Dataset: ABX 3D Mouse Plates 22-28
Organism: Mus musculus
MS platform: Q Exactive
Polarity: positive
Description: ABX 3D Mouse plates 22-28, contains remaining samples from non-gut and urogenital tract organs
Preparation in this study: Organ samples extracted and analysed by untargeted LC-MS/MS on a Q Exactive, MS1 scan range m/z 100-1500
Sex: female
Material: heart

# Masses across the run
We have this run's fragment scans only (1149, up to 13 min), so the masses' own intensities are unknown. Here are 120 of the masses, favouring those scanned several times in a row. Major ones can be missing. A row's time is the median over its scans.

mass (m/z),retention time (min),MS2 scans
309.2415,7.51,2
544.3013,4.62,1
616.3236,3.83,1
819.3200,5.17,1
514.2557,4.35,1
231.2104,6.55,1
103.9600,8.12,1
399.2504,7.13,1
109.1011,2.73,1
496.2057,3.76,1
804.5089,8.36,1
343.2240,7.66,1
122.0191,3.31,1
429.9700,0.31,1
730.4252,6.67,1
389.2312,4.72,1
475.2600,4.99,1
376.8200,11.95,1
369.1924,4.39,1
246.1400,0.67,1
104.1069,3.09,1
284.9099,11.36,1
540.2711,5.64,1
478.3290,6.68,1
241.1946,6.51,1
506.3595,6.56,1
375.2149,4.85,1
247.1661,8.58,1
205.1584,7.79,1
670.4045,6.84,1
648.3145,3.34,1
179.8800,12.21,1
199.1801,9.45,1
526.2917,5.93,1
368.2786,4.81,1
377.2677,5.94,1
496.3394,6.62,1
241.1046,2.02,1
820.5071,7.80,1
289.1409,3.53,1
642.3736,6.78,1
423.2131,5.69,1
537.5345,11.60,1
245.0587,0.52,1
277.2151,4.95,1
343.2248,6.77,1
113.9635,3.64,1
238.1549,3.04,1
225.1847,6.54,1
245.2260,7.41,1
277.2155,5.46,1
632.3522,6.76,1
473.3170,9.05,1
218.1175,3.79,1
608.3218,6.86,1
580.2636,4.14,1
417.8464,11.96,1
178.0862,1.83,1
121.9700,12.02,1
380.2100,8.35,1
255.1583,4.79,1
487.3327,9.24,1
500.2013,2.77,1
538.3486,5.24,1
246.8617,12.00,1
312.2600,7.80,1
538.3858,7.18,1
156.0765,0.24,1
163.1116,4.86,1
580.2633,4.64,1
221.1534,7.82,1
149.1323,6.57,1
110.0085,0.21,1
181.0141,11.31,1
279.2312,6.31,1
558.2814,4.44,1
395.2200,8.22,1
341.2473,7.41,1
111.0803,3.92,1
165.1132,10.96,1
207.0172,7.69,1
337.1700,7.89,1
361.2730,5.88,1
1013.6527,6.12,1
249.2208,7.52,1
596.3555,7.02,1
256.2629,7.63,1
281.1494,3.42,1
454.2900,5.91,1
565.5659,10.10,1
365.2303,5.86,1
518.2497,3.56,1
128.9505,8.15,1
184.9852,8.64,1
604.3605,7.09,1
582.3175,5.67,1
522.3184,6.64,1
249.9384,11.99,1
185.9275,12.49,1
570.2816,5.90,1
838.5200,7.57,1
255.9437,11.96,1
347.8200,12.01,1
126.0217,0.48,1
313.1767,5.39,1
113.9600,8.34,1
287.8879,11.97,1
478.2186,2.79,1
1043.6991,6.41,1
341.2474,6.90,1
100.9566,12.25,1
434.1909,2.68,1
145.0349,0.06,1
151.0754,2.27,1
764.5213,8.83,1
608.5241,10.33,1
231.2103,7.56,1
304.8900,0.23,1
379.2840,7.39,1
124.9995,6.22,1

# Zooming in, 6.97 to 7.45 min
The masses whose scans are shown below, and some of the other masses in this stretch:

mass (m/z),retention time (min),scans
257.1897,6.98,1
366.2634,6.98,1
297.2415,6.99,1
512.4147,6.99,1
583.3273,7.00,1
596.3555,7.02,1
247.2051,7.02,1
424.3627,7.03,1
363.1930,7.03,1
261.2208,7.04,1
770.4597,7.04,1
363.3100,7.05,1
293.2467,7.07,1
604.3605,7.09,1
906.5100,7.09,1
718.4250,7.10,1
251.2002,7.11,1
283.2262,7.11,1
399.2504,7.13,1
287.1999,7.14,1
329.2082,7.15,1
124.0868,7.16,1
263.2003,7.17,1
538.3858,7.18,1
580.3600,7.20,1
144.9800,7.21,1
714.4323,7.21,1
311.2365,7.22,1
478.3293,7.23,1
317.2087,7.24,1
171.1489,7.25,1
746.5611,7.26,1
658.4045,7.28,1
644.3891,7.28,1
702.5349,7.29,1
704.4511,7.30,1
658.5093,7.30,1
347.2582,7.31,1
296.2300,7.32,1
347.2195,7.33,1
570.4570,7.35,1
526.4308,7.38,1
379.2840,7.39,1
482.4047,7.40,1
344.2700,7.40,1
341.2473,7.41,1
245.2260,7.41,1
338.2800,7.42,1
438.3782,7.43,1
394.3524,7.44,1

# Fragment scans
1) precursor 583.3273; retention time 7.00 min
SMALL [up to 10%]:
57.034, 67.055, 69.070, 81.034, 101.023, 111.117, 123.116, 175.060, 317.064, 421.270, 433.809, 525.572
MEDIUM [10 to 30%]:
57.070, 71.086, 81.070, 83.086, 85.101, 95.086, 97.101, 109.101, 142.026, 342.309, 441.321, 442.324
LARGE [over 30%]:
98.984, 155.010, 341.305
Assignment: Low-mass fragments fit 109.101 C8H13+, 101.023 C4H5O3+, 97.101 C7H13+, 95.086 C7H11+, 85.101 C6H13+, 83.086 C6H11+, 81.070 C6H9+, 71.086 C5H11+, 69.070 C5H9+, 57.070 C4H9+. Candidate ion formulas, none certain: C29H52NaO8S+ 0.13.

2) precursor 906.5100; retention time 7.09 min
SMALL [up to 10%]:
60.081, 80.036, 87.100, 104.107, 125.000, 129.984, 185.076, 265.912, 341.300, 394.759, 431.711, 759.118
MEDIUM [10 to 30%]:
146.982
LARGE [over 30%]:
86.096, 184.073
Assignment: Low-mass fragments fit 104.107 C5H14NO+, 86.096 C5H12N+.

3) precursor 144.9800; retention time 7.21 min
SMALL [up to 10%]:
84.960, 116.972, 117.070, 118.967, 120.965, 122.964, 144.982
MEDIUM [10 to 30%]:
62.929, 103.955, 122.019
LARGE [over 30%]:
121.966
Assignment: Reads as inorganic or metal-containing ion. Confidence 0.80.

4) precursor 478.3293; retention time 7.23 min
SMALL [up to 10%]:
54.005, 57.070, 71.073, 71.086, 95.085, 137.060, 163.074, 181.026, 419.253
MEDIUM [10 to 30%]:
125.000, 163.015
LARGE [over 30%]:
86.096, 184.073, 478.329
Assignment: Likely the lipid LPC 16:0 (C24H50NO7P, [M+H-H2O]+). Confidence 0.80.
Annotated peaks:
  57.070: C4H9+
  71.086: C5H11+
  86.096: C5H12N+
  95.085: C7H11+
  125.000: C2H6O4P+
  137.060: C8H9O2+
  163.015: C5H8O4P+
  181.026: C5H10O5P+
  184.073: C5H15NO4P+
  478.329: precursor

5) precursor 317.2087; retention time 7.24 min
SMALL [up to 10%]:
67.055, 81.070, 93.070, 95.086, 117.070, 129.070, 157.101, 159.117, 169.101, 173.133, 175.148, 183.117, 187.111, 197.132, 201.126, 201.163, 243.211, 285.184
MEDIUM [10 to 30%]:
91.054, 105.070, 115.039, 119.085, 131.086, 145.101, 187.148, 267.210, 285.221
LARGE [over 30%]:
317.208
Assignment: Mass differences fit CH4O to 285.184. Low-mass fragments fit 119.085 C9H11+, 117.070 C9H9+, 115.039 C5H7O3+, 105.070 C8H9+, 95.086 C7H11+, 93.070 C7H9+, 91.054 C7H7+, 81.070 C6H9+, 67.055 C5H7+. Possible markers: 91.054 (benzyl or tropylium). Candidate ion formulas, none certain: C18H30NaO3+ 0.16.

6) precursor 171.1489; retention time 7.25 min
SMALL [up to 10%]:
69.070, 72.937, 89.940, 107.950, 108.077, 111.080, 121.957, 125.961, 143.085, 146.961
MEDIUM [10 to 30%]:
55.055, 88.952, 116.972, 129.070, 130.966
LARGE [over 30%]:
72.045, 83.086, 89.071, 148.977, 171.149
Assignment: [M+H]+ of C9H18N2O; best candidate, uncertain: 3-Cyclohexyl-1,1-dimethylurea, CN(C)C(=O)NC1CCCCC1. Confidence 0.57.
Annotated peaks:
  55.055: C4H7+ (C5H12N2O lost)
  69.070: C5H9+ (C4H10N2O lost)
  72.045: C3H6NO+ (C6H13N lost)
  83.086: C6H11+ (C3H8N2O lost)
  89.071: C3H9N2O+ (C6H10 lost)
  171.149: precursor
Ranked candidates for C9H18N2O [M+H]+:
  0.57 3-Cyclohexyl-1,1-dimethylurea, CN(C)C(=O)NC1CCCCC1
  0.43 none of these

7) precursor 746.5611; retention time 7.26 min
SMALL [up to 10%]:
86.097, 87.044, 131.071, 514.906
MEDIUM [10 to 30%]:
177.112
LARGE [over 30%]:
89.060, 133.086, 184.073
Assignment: Low-mass fragments fit 133.086 C6H13O3+, 89.060 C4H9O2+, 87.044 C4H7O2+, 86.097 C5H12N+. Possible markers: 133.086 (polyethylene glycol unit), 89.060 (polyethylene glycol unit).

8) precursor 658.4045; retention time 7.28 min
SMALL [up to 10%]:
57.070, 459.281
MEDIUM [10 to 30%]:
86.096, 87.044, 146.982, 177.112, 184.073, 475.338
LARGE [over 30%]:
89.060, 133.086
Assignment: Low-mass fragments fit 133.086 C6H13O3+, 89.060 C4H9O2+, 87.044 C4H7O2+, 86.096 C5H12N+. Possible markers: 133.086 (polyethylene glycol unit), 89.060 (polyethylene glycol unit). Candidate ion formulas, none certain: C32H62NNaO9P+ 0.17.

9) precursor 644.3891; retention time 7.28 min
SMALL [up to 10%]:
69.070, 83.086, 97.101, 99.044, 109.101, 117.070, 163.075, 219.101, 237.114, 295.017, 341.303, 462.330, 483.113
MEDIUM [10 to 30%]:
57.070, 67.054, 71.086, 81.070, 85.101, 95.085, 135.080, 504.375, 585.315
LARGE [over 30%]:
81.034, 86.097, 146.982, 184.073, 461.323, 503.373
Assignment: Ion formula probably C33H59NO9P+. A better scan would help confirm this. Confidence 0.75.
Annotated peaks:
  57.070: C4H9+
  67.054: C5H7+
  71.086: C5H11+
  81.034: C5H5O+
  81.070: C6H9+
  83.086: C6H11+
  85.101: C6H13+
  86.097: C5H12N+
  95.085: C7H11+
  97.101: C7H13+
  99.044: C5H7O2+
  109.101: C8H13+
  117.070: C9H9+
  135.080: C9H11O+
  163.075: C10H11O2+
  184.073: C5H15NO4P+
  219.101: C13H15O3+
  341.303: C21H41O3+
  503.373: C31H51O5+ (C2H8NO4P lost)

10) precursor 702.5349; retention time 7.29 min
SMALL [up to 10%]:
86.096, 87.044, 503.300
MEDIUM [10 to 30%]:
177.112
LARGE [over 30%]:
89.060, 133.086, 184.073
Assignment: Low-mass fragments fit 133.086 C6H13O3+, 89.060 C4H9O2+, 87.044 C4H7O2+. Possible markers: 133.086 (polyethylene glycol unit), 89.060 (polyethylene glycol unit).

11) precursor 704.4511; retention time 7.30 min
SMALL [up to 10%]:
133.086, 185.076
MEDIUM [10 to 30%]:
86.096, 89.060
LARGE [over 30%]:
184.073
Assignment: A weak lead: PC 28:3;O2, C36H66NO10P, [M+H]+. This ion alone may not settle the call. Confidence 0.57.
Annotated peaks:
  86.096: C5H12N+
  184.073: C5H15NO4P+

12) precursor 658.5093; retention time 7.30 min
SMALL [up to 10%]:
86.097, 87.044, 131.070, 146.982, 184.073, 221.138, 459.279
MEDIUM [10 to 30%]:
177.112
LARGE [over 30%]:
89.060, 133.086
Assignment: Likely formula C33H68O11 ([M+NH4]+, ion C33H72NO11+). Confidence 0.78. Class: Organooxygen compounds.
Annotated peaks:
  87.044: C4H7O2+
  89.060: C4H9O2+
  133.086: C6H13O3+
  177.112: C8H17O4+
  459.279: C20H43O11+ (C13H29N lost)
Ranked candidates for C33H68O11 [M+NH4]+:
  0.23 C13-Alcohol-10-ethoxylate, CCCCCCCCCCCCCOCCOCCOCCOCCOCCOCCOCCOCCOCCOCCO
  0.20 CCCCCCCCCCCC(C)OCCOCCOCCOCCOCCOCCOCCOCCOCCOCCO
  0.05 CC(C)CCCCCCCCCCOCCOCCOCCOCCOCCOCCOCCOCCOCCOCCO
  0.52 none of these

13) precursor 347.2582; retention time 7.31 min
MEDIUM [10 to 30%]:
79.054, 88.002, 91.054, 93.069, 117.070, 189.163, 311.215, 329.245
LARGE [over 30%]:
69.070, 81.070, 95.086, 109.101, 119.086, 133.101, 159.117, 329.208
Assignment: Ion formula probably C22H35O3+. Confidence 0.79.
Annotated peaks:
  69.070: C5H9+
  79.054: C6H7+
  81.070: C6H9+
  91.054: C7H7+
  93.069: C7H9+
  95.086: C7H11+
  109.101: C8H13+
  117.070: C9H9+
  119.086: C9H11+
  133.101: C10H13+
  159.117: C12H15+ (C10H20O3 lost)
  189.163: C14H21+ (C8H14O3 lost)
Ranked candidates for C22H36O4 [M+H-H2O]+:
  0.05 Clinprost, CCCCCC(O)C=CC1C(O)CC2C=C(CCCCC(=O)OC)CC21
  0.05 Ciprostene (calcium salt), CCCCCC(O)C=CC1C(O)CC2(C)CC(=CCCCC(=O)O)CC12
  0.04 CCCCCC(O)C=CC1C(O)CC2C=C(C(C)CCCC(=O)O)CC21
  0.86 none of these

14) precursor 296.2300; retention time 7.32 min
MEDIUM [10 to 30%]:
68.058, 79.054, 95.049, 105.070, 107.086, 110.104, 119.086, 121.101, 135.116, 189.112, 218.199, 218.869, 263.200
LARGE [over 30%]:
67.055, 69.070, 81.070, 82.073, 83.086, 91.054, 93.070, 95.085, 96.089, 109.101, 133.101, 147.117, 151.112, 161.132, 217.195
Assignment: Ion formula probably C18H31O3+. The selected precursor is its M+1 isotope peak. Confidence 0.69.

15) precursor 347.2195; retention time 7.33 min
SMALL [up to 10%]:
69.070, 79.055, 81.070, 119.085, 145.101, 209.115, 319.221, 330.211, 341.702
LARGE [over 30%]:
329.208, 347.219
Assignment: Likely formula C19H32O4 ([M+Na]+, ion C19H32NaO4+). Confidence 0.80.
Annotated peaks:
  329.208: C19H30NaO3+ (H2O lost)
  347.219: precursor

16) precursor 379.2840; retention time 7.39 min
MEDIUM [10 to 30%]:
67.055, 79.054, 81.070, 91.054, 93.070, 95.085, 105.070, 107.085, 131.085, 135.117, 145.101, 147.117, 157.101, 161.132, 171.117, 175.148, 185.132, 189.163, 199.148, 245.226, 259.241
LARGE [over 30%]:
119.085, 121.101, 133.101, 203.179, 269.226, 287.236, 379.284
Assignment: Likely formula C23H38O4 ([M+H]+, ion C23H39O4+). Confidence 0.99. Class: Glycerolipids.
Annotated peaks:
  67.055: C5H7+
  79.054: C6H7+
  81.070: C6H9+
  91.054: C7H7+
  93.070: C7H9+
  95.085: C7H11+
  105.070: C8H9+
  107.085: C8H11+
  119.085: C9H11+
  121.101: C9H13+
  131.085: C10H11+
  133.101: C10H13+
  135.117: C10H15+
  145.101: C11H13+
  147.117: C11H15+
  157.101: C12H13+
  161.132: C12H17+
  171.117: C13H15+
  175.148: C13H19+
  185.132: C14H17+
  189.163: C14H21+ (C9H18O4 lost)
  199.148: C15H19+
  203.179: C15H23+ (C8H16O4 lost)
  245.226: C18H29+ (C5H10O4 lost)
  259.241: C19H31+ (C4H8O4 lost)
  269.226: C20H29+
  287.236: C20H31O+ (C3H8O3 lost)
  379.284: precursor

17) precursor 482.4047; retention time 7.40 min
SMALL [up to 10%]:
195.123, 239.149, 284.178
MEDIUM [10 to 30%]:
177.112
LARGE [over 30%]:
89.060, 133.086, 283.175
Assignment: Likely formula C25H52O7 ([M+NH4]+, ion C25H56NO7+). Confidence 0.89. Class: Organooxygen compounds.
Annotated peaks:
  283.175: C12H27O7+ (C13H29N lost)
Ranked candidates for C25H52O7 [M+NH4]+:
  0.27 CCCCCCCCCCCCCOCCOCCOCCOCCOCCOCCO
  0.08 CCCCCCCCCCCC(C)OCCOCCOCCOCCOCCOCCO (in silico)
  0.65 none of these

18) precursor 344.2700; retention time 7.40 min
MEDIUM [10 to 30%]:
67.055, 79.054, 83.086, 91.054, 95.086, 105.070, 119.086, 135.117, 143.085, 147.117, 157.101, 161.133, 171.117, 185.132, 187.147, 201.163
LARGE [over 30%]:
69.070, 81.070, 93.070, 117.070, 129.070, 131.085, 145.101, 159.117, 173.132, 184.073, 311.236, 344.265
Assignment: Low-mass fragments fit 173.132 C13H17+, 171.117 C13H15+, 161.133 C12H17+, 159.117 C12H15+, 157.101 C12H13+, 147.117 C11H15+, 145.101 C11H13+, 143.085 C11H11+, 135.117 C10H15+, 131.085 C10H11+, 129.070 C10H9+, 119.086 C9H11+, 117.070 C9H9+, 105.070 C8H9+, 95.086 C7H11+, 93.070 C7H9+, 91.054 C7H7+, 83.086 C6H11+, 81.070 C6H9+, 79.054 C6H7+, 69.070 C5H9+, 67.055 C5H7+. Possible markers: 91.054 (benzyl or tropylium).

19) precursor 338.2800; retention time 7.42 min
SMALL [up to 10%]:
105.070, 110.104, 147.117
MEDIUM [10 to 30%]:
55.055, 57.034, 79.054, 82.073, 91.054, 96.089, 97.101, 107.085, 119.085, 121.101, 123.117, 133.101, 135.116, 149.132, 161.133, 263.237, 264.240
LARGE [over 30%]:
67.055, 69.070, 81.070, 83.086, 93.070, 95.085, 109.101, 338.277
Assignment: Low-mass fragments fit 161.133 C12H17+, 149.132 C11H17+, 147.117 C11H15+, 135.116 C10H15+, 133.101 C10H13+, 123.117 C9H15+, 121.101 C9H13+, 119.085 C9H11+, 109.101 C8H13+, 107.085 C8H11+, 105.070 C8H9+, 97.101 C7H13+, 95.085 C7H11+, 93.070 C7H9+, 91.054 C7H7+, 83.086 C6H11+, 81.070 C6H9+, 79.054 C6H7+, 69.070 C5H9+, 67.055 C5H7+, 57.034 C3H5O+, 55.055 C4H7+. Candidate ion formulas, none certain: C19H36N3O2+ 0.44.

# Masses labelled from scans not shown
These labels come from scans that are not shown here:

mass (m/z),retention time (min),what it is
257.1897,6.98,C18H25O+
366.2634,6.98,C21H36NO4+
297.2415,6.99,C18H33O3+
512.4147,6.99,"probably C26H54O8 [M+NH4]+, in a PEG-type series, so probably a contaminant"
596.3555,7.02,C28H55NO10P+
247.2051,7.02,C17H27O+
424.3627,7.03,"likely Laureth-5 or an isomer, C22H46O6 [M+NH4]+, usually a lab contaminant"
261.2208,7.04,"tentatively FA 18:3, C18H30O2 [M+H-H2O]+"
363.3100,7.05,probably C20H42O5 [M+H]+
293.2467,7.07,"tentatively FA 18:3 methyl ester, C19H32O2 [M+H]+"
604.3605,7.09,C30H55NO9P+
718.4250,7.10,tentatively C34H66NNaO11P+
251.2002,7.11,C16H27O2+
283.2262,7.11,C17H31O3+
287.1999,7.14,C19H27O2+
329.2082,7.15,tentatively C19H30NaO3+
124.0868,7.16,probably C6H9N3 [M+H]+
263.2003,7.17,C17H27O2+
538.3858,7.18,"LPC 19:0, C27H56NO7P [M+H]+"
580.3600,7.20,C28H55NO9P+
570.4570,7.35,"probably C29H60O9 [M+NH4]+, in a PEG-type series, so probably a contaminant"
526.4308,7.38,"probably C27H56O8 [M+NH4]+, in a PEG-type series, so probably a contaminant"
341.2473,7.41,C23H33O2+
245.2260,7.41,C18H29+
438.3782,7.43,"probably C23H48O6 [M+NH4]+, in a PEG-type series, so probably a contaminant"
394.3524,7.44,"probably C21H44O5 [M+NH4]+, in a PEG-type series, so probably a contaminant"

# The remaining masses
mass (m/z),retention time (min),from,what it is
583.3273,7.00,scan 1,not assigned
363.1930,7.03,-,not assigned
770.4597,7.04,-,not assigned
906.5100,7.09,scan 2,not assigned
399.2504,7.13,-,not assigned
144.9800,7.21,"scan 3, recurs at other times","probably an inorganic or metal-containing ion (perhaps background, or a peak's tail)"
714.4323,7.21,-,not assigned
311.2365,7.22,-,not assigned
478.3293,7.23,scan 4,"likely LPC 16:0, C24H50NO7P [M+H-H2O]+"
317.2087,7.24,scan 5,not assigned
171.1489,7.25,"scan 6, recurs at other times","tentatively 3-Cyclohexyl-1,1-dimethylurea, C9H18N2O [M+H]+ (perhaps background, or a peak's tail)"
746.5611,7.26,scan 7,not assigned
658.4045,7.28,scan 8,not assigned
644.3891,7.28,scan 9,tentatively C33H59NO9P+
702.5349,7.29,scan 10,not assigned
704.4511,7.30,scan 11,"tentatively PC 28:3;O2, C36H66NO10P [M+H]+"
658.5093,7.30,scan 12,probably C33H68O11 [M+NH4]+
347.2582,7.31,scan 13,tentatively C22H35O3+
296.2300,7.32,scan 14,perhaps an isotope peak of C18H31O3+
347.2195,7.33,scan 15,probably C19H32O4 [M+Na]+
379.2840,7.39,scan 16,probably C23H38O4 [M+H]+
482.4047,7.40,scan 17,"probably C25H52O7 [M+NH4]+, in a PEG-type series, so probably a contaminant"
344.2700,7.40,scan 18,not assigned
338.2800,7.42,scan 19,not assigned